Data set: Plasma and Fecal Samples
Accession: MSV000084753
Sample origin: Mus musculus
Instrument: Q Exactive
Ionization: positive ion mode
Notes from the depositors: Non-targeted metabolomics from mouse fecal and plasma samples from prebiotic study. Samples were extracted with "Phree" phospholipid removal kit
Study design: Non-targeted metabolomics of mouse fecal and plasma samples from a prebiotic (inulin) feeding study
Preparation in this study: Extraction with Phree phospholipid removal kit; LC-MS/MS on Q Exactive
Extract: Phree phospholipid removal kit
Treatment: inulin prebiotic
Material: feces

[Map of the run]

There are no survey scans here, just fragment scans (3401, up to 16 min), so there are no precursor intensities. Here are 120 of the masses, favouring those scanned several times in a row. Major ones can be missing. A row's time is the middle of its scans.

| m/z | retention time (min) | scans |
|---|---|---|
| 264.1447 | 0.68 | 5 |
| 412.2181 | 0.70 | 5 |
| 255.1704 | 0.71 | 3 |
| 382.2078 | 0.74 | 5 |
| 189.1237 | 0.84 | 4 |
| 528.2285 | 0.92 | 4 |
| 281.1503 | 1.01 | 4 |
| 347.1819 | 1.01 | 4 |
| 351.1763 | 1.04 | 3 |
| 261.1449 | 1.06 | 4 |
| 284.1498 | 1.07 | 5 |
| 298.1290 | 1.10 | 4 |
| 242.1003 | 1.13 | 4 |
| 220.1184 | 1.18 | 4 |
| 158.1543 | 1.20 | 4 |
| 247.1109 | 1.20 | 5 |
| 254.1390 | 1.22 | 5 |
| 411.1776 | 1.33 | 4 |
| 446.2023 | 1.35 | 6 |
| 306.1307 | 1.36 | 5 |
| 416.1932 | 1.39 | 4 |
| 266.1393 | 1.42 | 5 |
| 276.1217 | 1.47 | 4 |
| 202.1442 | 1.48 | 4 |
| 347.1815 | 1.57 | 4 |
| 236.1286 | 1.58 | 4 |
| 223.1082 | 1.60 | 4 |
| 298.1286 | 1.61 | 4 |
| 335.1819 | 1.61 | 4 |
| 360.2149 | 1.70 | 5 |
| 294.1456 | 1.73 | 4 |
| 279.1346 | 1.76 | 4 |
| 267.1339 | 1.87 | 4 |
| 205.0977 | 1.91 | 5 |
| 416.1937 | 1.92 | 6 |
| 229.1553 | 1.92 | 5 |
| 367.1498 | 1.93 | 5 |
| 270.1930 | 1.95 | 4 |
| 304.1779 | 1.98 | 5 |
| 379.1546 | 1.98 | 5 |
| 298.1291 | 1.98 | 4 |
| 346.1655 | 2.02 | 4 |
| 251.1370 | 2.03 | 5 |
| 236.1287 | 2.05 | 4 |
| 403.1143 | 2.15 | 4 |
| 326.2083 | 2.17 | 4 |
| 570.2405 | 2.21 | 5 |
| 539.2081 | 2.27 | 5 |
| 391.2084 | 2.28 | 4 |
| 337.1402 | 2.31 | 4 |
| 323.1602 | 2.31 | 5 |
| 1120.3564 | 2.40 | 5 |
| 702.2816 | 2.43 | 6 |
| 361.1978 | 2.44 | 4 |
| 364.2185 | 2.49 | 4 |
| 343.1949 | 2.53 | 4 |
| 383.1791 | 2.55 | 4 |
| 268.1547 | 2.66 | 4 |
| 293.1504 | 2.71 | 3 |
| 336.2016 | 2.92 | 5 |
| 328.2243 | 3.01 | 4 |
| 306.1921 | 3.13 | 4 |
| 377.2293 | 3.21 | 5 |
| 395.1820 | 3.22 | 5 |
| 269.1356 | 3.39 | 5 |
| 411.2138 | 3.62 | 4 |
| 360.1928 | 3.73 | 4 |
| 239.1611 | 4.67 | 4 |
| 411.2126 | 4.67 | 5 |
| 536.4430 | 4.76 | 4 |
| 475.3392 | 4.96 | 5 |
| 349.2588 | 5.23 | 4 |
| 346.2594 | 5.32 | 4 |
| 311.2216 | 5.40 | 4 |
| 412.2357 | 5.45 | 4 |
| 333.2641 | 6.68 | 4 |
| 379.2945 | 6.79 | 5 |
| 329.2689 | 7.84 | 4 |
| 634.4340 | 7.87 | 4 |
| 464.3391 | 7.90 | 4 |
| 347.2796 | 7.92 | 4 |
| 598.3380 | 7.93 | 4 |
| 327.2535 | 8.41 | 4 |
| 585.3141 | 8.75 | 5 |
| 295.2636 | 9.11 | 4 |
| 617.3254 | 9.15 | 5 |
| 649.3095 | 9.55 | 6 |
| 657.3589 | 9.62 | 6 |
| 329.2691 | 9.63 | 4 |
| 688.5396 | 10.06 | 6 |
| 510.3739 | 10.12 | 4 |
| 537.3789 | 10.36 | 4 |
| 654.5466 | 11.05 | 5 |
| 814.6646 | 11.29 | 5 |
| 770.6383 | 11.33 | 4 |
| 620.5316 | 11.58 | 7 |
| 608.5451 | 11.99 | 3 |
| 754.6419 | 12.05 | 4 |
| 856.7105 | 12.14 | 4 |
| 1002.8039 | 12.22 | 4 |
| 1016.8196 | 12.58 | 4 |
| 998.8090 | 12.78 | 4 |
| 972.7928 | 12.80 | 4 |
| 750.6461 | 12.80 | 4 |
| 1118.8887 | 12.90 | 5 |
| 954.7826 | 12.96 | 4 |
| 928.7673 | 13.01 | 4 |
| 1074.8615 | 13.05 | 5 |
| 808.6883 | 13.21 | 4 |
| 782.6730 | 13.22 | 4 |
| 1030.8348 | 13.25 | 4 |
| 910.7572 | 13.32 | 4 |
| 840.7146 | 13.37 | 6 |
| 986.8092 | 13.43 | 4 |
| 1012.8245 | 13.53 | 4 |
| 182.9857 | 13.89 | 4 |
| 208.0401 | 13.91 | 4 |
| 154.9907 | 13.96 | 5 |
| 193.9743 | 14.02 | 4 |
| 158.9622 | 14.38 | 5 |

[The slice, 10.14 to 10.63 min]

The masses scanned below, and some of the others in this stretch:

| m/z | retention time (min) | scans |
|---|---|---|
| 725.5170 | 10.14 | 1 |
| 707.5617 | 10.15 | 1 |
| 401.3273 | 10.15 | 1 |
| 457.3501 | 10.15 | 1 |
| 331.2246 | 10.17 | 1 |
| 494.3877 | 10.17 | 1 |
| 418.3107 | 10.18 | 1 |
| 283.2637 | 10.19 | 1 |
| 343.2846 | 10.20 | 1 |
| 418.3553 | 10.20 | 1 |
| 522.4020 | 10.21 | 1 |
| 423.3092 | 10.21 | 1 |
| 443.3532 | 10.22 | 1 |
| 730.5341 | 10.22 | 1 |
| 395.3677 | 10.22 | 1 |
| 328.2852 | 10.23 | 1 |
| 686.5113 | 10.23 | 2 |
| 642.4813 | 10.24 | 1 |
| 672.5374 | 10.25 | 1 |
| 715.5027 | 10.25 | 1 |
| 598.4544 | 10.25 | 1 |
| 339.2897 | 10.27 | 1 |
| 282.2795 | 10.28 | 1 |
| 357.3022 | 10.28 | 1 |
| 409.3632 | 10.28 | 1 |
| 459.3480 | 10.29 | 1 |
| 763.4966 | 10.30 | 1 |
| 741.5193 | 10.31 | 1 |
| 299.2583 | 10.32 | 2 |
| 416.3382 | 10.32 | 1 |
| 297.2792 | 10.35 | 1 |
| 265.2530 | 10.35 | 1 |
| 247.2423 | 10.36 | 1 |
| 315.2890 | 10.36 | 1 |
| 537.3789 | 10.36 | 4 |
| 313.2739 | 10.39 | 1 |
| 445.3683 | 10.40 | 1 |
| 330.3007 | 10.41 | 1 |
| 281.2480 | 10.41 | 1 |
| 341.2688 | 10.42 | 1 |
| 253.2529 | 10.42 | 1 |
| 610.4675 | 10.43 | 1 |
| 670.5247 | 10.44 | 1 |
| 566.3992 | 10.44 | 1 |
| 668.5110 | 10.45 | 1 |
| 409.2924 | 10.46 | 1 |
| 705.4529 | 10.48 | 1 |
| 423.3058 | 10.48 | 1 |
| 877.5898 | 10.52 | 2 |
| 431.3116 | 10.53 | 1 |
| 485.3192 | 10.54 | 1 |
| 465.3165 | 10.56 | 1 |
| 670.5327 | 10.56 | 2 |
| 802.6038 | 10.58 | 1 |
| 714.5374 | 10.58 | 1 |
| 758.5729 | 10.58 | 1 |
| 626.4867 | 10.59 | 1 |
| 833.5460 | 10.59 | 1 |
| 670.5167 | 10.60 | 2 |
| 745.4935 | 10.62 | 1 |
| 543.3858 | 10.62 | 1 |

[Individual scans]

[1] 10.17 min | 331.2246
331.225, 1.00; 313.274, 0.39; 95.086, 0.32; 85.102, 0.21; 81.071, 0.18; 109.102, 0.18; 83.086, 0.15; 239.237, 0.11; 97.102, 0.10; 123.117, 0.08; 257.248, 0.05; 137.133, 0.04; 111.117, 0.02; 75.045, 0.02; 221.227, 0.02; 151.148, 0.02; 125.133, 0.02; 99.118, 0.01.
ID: The ion is C19H32NaO3+. This ion alone may not settle the call.

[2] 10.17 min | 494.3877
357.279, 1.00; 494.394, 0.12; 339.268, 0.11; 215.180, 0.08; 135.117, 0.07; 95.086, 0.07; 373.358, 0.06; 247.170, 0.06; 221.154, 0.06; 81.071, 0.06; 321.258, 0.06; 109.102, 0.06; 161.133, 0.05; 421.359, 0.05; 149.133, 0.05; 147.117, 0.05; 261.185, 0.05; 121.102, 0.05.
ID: C29H52NO5+; most likely C29H48O5 as [M+NH4]+. No structure assigned. Some main peaks are unassigned, so the spectrum may be mixed.

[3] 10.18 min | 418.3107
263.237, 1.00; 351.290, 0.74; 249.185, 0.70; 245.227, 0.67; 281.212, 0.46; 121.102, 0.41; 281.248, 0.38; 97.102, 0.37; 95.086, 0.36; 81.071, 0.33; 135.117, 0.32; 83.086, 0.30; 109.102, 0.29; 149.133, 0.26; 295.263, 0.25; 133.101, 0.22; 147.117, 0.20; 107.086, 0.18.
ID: Small ions: 135.117 C10H15+, 121.102 C9H13+, 97.102 C7H13+, 95.086 C7H11+, 81.071 C6H9+.

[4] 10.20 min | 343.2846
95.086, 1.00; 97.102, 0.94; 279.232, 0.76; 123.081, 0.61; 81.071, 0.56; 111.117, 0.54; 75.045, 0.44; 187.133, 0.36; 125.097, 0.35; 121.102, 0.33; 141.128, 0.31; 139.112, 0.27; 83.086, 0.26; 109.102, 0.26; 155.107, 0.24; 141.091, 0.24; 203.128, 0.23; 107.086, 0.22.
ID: Fragment formulas: 279.232 C18H31O2+, 97.102 C7H13+, 95.086 C7H11+. C20H39O4+; most likely C20H38O4 as [M+H]+. No structure assigned.

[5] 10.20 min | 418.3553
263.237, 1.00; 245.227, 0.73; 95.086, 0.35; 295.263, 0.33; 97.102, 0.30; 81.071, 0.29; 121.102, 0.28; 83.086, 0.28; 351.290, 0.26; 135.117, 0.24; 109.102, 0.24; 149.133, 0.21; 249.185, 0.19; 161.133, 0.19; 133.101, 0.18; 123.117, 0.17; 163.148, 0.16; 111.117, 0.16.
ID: Small ions: 121.102 C9H13+, 97.102 C7H13+, 95.086 C7H11+, 83.086 C6H11+, 81.071 C6H9+. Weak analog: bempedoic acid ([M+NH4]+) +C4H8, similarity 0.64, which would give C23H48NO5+.

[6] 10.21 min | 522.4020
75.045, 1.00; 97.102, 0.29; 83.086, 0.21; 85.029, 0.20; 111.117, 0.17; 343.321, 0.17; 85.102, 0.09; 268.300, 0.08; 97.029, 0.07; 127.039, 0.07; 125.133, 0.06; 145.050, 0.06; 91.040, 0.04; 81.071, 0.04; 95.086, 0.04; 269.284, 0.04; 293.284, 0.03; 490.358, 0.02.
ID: A weak lead: MGMG O-18:1, C27H52O8, [M+NH4]+.

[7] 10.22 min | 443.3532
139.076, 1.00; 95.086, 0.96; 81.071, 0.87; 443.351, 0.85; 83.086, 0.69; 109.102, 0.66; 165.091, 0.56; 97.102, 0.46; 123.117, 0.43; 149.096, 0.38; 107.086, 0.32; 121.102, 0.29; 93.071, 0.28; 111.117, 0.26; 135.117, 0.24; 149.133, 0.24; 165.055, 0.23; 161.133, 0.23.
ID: Peaks explained: 139.076 C8H11O2+, 95.086 C7H11+, 83.086 C6H11+, 81.071 C6H9+. The ion is C29H47O3+.

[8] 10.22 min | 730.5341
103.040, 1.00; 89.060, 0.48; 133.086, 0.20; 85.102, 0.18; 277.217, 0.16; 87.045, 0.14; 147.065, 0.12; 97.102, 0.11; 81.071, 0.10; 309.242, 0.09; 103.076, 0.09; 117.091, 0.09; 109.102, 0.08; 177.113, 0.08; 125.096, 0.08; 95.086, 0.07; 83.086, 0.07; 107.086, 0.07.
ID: C36H76NO13+; most likely C36H72O13 as [M+NH4]+. No structure assigned. A better scan would help confirm this.
Chance of each structure for C36H72O13 [M+NH4]+: CCCCCCCCCCCCCCOCCOCCOCCOCCOCCOCCOCCOCCOCCOCCOCC(=O)O 0.31; other 0.69

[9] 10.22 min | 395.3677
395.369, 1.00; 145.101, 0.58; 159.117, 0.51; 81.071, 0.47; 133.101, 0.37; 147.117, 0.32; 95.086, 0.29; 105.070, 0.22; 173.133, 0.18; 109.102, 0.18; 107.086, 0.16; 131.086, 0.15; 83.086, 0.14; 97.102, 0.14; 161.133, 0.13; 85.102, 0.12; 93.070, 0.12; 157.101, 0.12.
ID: Fragments: 159.117 C12H15+, 145.101 C11H13+, 81.071 C6H9+. Ion formula probably C29H47+. Likely class: Steroids and steroid derivatives.
Chance of each structure: Ikshusterol, CCC(CCC(C)C1CCC2C3C(O)C=C4CC(O)CCC4(C)C3CCC12C)C(C)C as [M+H-2H2O]+ 0.19; Stigmast-4-ene-3,6-diol, CCC(CCC(C)C1CCC2C3CC(O)C4=CC(O)CCC4(C)C3CCC12C)C(C)C as [M+H-2H2O]+ 0.04; CCC(CCC(C)C1CCC2C3C=CC4=CC=CCC4(C)C3CCC12C)C(C)C as [M+H]+ 0.04; other 0.73

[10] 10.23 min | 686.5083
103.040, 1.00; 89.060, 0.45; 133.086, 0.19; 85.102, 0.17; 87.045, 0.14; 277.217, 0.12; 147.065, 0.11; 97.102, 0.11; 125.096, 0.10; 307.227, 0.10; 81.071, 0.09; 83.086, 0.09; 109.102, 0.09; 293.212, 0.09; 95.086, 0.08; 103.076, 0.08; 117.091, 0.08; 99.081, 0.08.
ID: C34H72NO12+; most likely C34H68O12 as [M+NH4]+. No structure assigned. A better scan would help confirm this.
Chance of each structure for C34H68O12 [M+NH4]+: CCCCCCCCCCCCCCOCCOCCOCCOCCOCCOCCOCCOCCOCCOCC(=O)O 0.31; other 0.69

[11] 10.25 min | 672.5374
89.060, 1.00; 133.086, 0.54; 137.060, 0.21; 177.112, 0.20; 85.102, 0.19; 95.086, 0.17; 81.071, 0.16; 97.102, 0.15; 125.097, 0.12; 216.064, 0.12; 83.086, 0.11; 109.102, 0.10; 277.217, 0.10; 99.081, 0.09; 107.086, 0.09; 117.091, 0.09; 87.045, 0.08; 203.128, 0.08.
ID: Small ions: 133.086 C6H13O3+, 95.086 C7H11+, 89.060 C4H9O2+, 85.102 C6H13+, 81.071 C6H9+. Often a marker: 133.086 (polyethylene glycol unit), 89.060 (polyethylene glycol unit); isomers are possible.

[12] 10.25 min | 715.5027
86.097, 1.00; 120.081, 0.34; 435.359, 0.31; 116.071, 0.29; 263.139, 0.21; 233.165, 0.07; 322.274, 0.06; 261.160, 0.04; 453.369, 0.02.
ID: C40H67N4O7+; most likely C40H66N4O7 as [M+H]+. No structure assigned. Likely class: Polypeptides.

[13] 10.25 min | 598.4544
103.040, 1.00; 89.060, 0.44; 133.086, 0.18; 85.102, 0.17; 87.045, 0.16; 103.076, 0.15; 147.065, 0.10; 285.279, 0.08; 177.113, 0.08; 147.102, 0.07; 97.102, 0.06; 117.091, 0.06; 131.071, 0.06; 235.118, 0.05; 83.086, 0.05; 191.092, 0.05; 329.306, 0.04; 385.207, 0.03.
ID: Assigned product ions: 133.086 C6H13O3+, 103.040 C4H7O3+, 89.060 C4H9O2+, 85.102 C6H13+. Tentatively CCCCCCCCCCCCCCOCCOCCOCCOCCOCCOCCOCCOCC(=O)O or a related isomer (C30H60O10, [M+NH4]+).

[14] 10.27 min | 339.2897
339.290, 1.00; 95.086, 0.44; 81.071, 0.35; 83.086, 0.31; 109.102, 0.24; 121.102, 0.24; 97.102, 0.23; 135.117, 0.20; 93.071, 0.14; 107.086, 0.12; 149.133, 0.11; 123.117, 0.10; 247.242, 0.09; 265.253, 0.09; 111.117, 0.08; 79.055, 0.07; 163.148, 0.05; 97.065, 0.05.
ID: Peaks explained: 95.086 C7H11+, 81.071 C6H9+. The ion is C21H39O3+. Likely class: Glycerolipids.

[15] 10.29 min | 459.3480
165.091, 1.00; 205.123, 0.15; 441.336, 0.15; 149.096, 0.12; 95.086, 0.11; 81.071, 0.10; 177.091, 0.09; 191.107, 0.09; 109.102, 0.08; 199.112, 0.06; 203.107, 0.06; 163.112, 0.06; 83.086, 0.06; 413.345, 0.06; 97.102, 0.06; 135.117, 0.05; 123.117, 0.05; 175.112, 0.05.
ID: The ion is C29H47O4+. Likely class: Prenol lipids.

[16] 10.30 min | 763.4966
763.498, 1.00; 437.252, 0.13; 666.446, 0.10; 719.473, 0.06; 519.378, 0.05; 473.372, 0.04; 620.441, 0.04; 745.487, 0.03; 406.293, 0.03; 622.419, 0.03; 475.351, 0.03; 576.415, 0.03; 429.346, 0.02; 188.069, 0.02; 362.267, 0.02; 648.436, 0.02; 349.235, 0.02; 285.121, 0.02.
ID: Precursor loses H2O to 745.487. C42H68N4NaO7+; most likely C42H68N4O7 as [M+Na]+. No structure assigned. This ion alone may not settle the call.

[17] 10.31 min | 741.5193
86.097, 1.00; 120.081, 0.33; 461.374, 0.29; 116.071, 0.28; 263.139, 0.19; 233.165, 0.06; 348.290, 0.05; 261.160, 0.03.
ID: Peaks explained: 461.374 C28H49N2O3+, 120.081 C8H10N+, 86.097 C5H12N+. C42H69N4O7+; most likely C42H68N4O7 as [M+H]+. No structure assigned.

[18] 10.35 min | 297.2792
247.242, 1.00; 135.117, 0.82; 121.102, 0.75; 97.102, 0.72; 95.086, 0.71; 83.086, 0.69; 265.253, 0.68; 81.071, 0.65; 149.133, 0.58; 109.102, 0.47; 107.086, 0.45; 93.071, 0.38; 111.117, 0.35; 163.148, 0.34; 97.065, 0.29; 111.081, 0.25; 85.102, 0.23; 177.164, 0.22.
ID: Peaks explained: 247.242 C18H31+, 135.117 C10H15+, 121.102 C9H13+. The ion is C19H37O2+. Likely class: Fatty Acyls.

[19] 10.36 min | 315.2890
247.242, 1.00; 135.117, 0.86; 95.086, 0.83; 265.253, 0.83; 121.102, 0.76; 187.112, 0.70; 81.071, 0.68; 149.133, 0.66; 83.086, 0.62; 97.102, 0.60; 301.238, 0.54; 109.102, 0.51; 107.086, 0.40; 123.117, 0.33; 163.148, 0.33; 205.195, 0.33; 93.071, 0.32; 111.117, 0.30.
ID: Peaks explained: 265.253 C18H33O+, 247.242 C18H31+, 135.117 C10H15+, 95.086 C7H11+. C19H39O3+; most likely C19H38O3 as [M+H]+. No structure assigned. Likely class: Fatty Acyls.

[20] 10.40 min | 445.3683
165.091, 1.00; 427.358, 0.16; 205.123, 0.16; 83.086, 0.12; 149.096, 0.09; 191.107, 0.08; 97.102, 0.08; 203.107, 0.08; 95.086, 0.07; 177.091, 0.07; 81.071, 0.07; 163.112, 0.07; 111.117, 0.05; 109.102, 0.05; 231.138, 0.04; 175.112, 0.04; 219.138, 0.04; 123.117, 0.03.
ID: The ion is C29H49O3+. Likely class: Prenol lipids.

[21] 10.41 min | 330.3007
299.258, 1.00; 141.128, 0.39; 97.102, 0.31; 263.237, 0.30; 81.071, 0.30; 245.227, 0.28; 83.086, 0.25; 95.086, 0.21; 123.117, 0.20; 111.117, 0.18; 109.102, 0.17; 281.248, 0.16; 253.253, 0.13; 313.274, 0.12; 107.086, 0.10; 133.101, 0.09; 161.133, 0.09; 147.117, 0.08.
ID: The ion is C19H40NO3+.

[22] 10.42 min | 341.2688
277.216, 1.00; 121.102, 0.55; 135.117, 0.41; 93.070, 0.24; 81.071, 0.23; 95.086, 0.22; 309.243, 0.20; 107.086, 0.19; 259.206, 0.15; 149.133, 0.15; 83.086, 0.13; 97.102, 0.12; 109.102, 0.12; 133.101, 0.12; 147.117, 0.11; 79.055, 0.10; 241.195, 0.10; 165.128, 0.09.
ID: Peaks explained: 277.216 C18H29O2+, 121.102 C9H13+. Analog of FA 18:2 ethyl ester; mass difference +31.9898, +O2. Formula C20H36O4, [M+H]+. Treat the relationship as a lead only.

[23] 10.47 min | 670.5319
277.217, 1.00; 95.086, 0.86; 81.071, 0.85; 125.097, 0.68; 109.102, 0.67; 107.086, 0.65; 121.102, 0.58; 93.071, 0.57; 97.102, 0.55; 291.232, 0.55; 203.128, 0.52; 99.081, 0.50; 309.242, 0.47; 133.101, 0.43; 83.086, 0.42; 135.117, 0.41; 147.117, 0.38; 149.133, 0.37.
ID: Small ions: 125.097 C8H13O+, 109.102 C8H13+, 107.086 C8H11+, 95.086 C7H11+, 81.071 C6H9+.

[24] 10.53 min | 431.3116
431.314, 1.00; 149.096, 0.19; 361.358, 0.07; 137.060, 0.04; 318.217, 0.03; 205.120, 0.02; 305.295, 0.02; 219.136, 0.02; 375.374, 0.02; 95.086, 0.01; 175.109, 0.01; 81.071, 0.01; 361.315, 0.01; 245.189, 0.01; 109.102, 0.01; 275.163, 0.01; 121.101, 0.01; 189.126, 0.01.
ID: Ion formula probably C22H43N2O6+. The call may need more than this one scan.
Chance of each structure for C22H42N2O6 [M+H]+: N-3-hydroxy-13-methyl-hexadecanoyl glycyl-serine, CC(C)CCCCCCCCCCCC(O)CC(=O)NCC(=O)NC(CO)C(=O)O 0.11; other 0.89

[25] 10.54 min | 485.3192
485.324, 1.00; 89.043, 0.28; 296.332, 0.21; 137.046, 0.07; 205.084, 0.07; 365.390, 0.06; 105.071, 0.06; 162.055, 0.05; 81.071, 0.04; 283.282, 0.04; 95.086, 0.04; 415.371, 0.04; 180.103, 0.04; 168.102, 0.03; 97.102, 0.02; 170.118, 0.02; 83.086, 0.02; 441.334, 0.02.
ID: Small ions: 137.046 C5H5N4O+, 105.071 C8H9+, 97.102 C7H13+, 95.086 C7H11+, 81.071 C6H9+.

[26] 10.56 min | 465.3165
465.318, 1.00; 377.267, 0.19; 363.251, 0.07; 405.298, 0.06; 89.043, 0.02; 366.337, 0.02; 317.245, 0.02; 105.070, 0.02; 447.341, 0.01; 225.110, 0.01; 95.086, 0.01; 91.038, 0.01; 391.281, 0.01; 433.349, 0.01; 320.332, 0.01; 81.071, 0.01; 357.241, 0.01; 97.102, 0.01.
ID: Small ions: 105.070 C8H9+, 95.086 C7H11+.

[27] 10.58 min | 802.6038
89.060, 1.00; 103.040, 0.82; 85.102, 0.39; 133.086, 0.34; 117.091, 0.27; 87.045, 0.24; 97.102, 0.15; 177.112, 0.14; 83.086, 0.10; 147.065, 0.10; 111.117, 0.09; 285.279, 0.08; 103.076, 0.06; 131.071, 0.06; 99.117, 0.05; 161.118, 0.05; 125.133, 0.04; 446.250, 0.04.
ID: Small ions: 133.086 C6H13O3+, 117.091 C6H13O2+, 103.040 C4H7O3+, 89.060 C4H9O2+, 85.102 C6H13+. Often a marker: 133.086 (polyethylene glycol unit), 89.060 (polyethylene glycol unit); isomers are possible.

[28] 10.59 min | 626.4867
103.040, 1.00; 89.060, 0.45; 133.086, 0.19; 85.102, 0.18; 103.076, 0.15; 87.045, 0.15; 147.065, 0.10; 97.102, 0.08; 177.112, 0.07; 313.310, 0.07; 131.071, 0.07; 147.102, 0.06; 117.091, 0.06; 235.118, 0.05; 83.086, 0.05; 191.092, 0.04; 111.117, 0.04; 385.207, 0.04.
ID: Tentatively CCCCCCCCCCCCCCCCOCCOCCOCCOCCOCCOCCOCCOCC(=O)O or a related isomer (C32H64O10, [M+NH4]+).

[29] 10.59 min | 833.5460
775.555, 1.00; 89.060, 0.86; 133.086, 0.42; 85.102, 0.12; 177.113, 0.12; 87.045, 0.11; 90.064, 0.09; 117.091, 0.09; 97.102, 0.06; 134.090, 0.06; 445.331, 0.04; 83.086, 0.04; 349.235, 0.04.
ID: Small ions: 133.086 C6H13O3+, 117.091 C6H13O2+, 89.060 C4H9O2+, 87.045 C4H7O2+, 85.102 C6H13+. Often a marker: 133.086 (polyethylene glycol unit), 89.060 (polyethylene glycol unit); isomers are possible.

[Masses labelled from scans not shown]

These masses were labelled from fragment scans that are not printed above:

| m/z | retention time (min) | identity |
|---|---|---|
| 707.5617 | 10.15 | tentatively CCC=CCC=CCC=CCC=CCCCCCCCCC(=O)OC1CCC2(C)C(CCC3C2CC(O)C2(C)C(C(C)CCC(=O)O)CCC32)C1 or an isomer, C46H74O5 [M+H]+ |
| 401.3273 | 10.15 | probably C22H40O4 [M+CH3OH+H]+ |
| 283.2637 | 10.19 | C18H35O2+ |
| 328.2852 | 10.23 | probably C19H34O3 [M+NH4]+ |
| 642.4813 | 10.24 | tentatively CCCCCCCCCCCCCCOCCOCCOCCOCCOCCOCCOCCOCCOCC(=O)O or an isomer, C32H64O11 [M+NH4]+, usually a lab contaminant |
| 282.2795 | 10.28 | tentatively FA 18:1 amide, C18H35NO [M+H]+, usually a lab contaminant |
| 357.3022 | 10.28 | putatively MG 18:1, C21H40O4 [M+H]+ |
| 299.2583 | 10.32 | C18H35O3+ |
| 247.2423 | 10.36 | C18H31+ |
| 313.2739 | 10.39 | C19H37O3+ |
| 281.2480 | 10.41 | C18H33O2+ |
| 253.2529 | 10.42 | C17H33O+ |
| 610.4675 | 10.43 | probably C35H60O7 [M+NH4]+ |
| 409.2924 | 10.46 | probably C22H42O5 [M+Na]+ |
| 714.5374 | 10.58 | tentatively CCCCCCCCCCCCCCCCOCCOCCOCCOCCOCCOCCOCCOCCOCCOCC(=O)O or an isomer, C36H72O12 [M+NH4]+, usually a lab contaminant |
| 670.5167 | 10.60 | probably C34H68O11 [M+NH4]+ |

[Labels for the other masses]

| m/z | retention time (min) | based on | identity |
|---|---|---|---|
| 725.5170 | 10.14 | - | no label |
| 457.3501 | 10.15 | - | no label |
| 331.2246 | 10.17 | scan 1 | probably C19H32NaO3+ |
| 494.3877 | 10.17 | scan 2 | probably C29H48O5 [M+NH4]+ (the spectrum may be mixed) |
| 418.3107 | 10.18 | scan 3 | no label |
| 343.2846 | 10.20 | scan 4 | probably C20H38O4 [M+H]+ |
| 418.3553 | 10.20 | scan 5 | no label |
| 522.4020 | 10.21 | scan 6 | tentatively MGMG O-18:1, C27H52O8 [M+NH4]+ |
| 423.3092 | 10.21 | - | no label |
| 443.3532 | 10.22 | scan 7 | C29H47O3+ |
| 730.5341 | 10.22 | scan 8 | probably C36H72O13 [M+NH4]+ |
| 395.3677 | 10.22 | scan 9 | tentatively C29H47+ |
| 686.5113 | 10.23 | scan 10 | probably C34H68O12 [M+NH4]+ |
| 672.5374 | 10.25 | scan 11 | no label |
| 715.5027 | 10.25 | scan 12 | probably C40H66N4O7 [M+H]+ |
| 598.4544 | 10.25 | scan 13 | tentatively CCCCCCCCCCCCCCOCCOCCOCCOCCOCCOCCOCCOCC(=O)O or an isomer, C30H60O10 [M+NH4]+, usually a lab contaminant |
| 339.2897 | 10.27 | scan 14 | C21H39O3+ |
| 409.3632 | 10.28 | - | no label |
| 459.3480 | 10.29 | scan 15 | C29H47O4+ |
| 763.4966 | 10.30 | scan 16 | probably C42H68N4O7 [M+Na]+ |
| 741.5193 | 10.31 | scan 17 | probably C42H68N4O7 [M+H]+ |
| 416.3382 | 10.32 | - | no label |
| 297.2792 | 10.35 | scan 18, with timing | probably [M+H-H2O]+ of the molecule that gives 315.2890 (C19H38O3) |
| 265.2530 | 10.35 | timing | probably [M+H-NH3]+ of the molecule that gives 282.2795 (tentatively FA 18:1 amide), usually a lab contaminant |
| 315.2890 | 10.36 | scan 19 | probably C19H38O3 [M+H]+ |
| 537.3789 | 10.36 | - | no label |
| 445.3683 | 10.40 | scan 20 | C29H49O3+ |
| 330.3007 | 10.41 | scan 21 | C19H40NO3+ |
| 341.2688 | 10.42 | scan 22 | probably C20H36O4 [M+H]+ |
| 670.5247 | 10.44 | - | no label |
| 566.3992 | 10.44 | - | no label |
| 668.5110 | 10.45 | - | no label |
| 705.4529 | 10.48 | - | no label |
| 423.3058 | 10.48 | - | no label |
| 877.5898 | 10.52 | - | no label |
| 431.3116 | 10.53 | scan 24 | tentatively C22H43N2O6+ |
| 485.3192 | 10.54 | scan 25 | no label |
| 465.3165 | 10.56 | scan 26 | no label |
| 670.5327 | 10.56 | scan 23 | no label |
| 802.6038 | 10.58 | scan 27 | no label |
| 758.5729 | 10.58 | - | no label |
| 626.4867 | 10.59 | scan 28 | tentatively CCCCCCCCCCCCCCCCOCCOCCOCCOCCOCCOCCOCCOCC(=O)O or an isomer, C32H64O10 [M+NH4]+, usually a lab contaminant |
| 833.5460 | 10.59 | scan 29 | no label |
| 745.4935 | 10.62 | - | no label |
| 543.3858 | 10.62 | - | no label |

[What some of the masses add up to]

- At 10.28 min, 2 masses probably come from one molecule, tentatively FA 18:1 amide (C18H35NO), usually a lab contaminant: 282.2795 [M+H]+ and 265.2530 [M+H-NH3]+.
- At 10.36 min, 2 masses probably come from one molecule, C19H38O3: 315.2890 [M+H]+ and 297.2792 [M+H-H2O]+.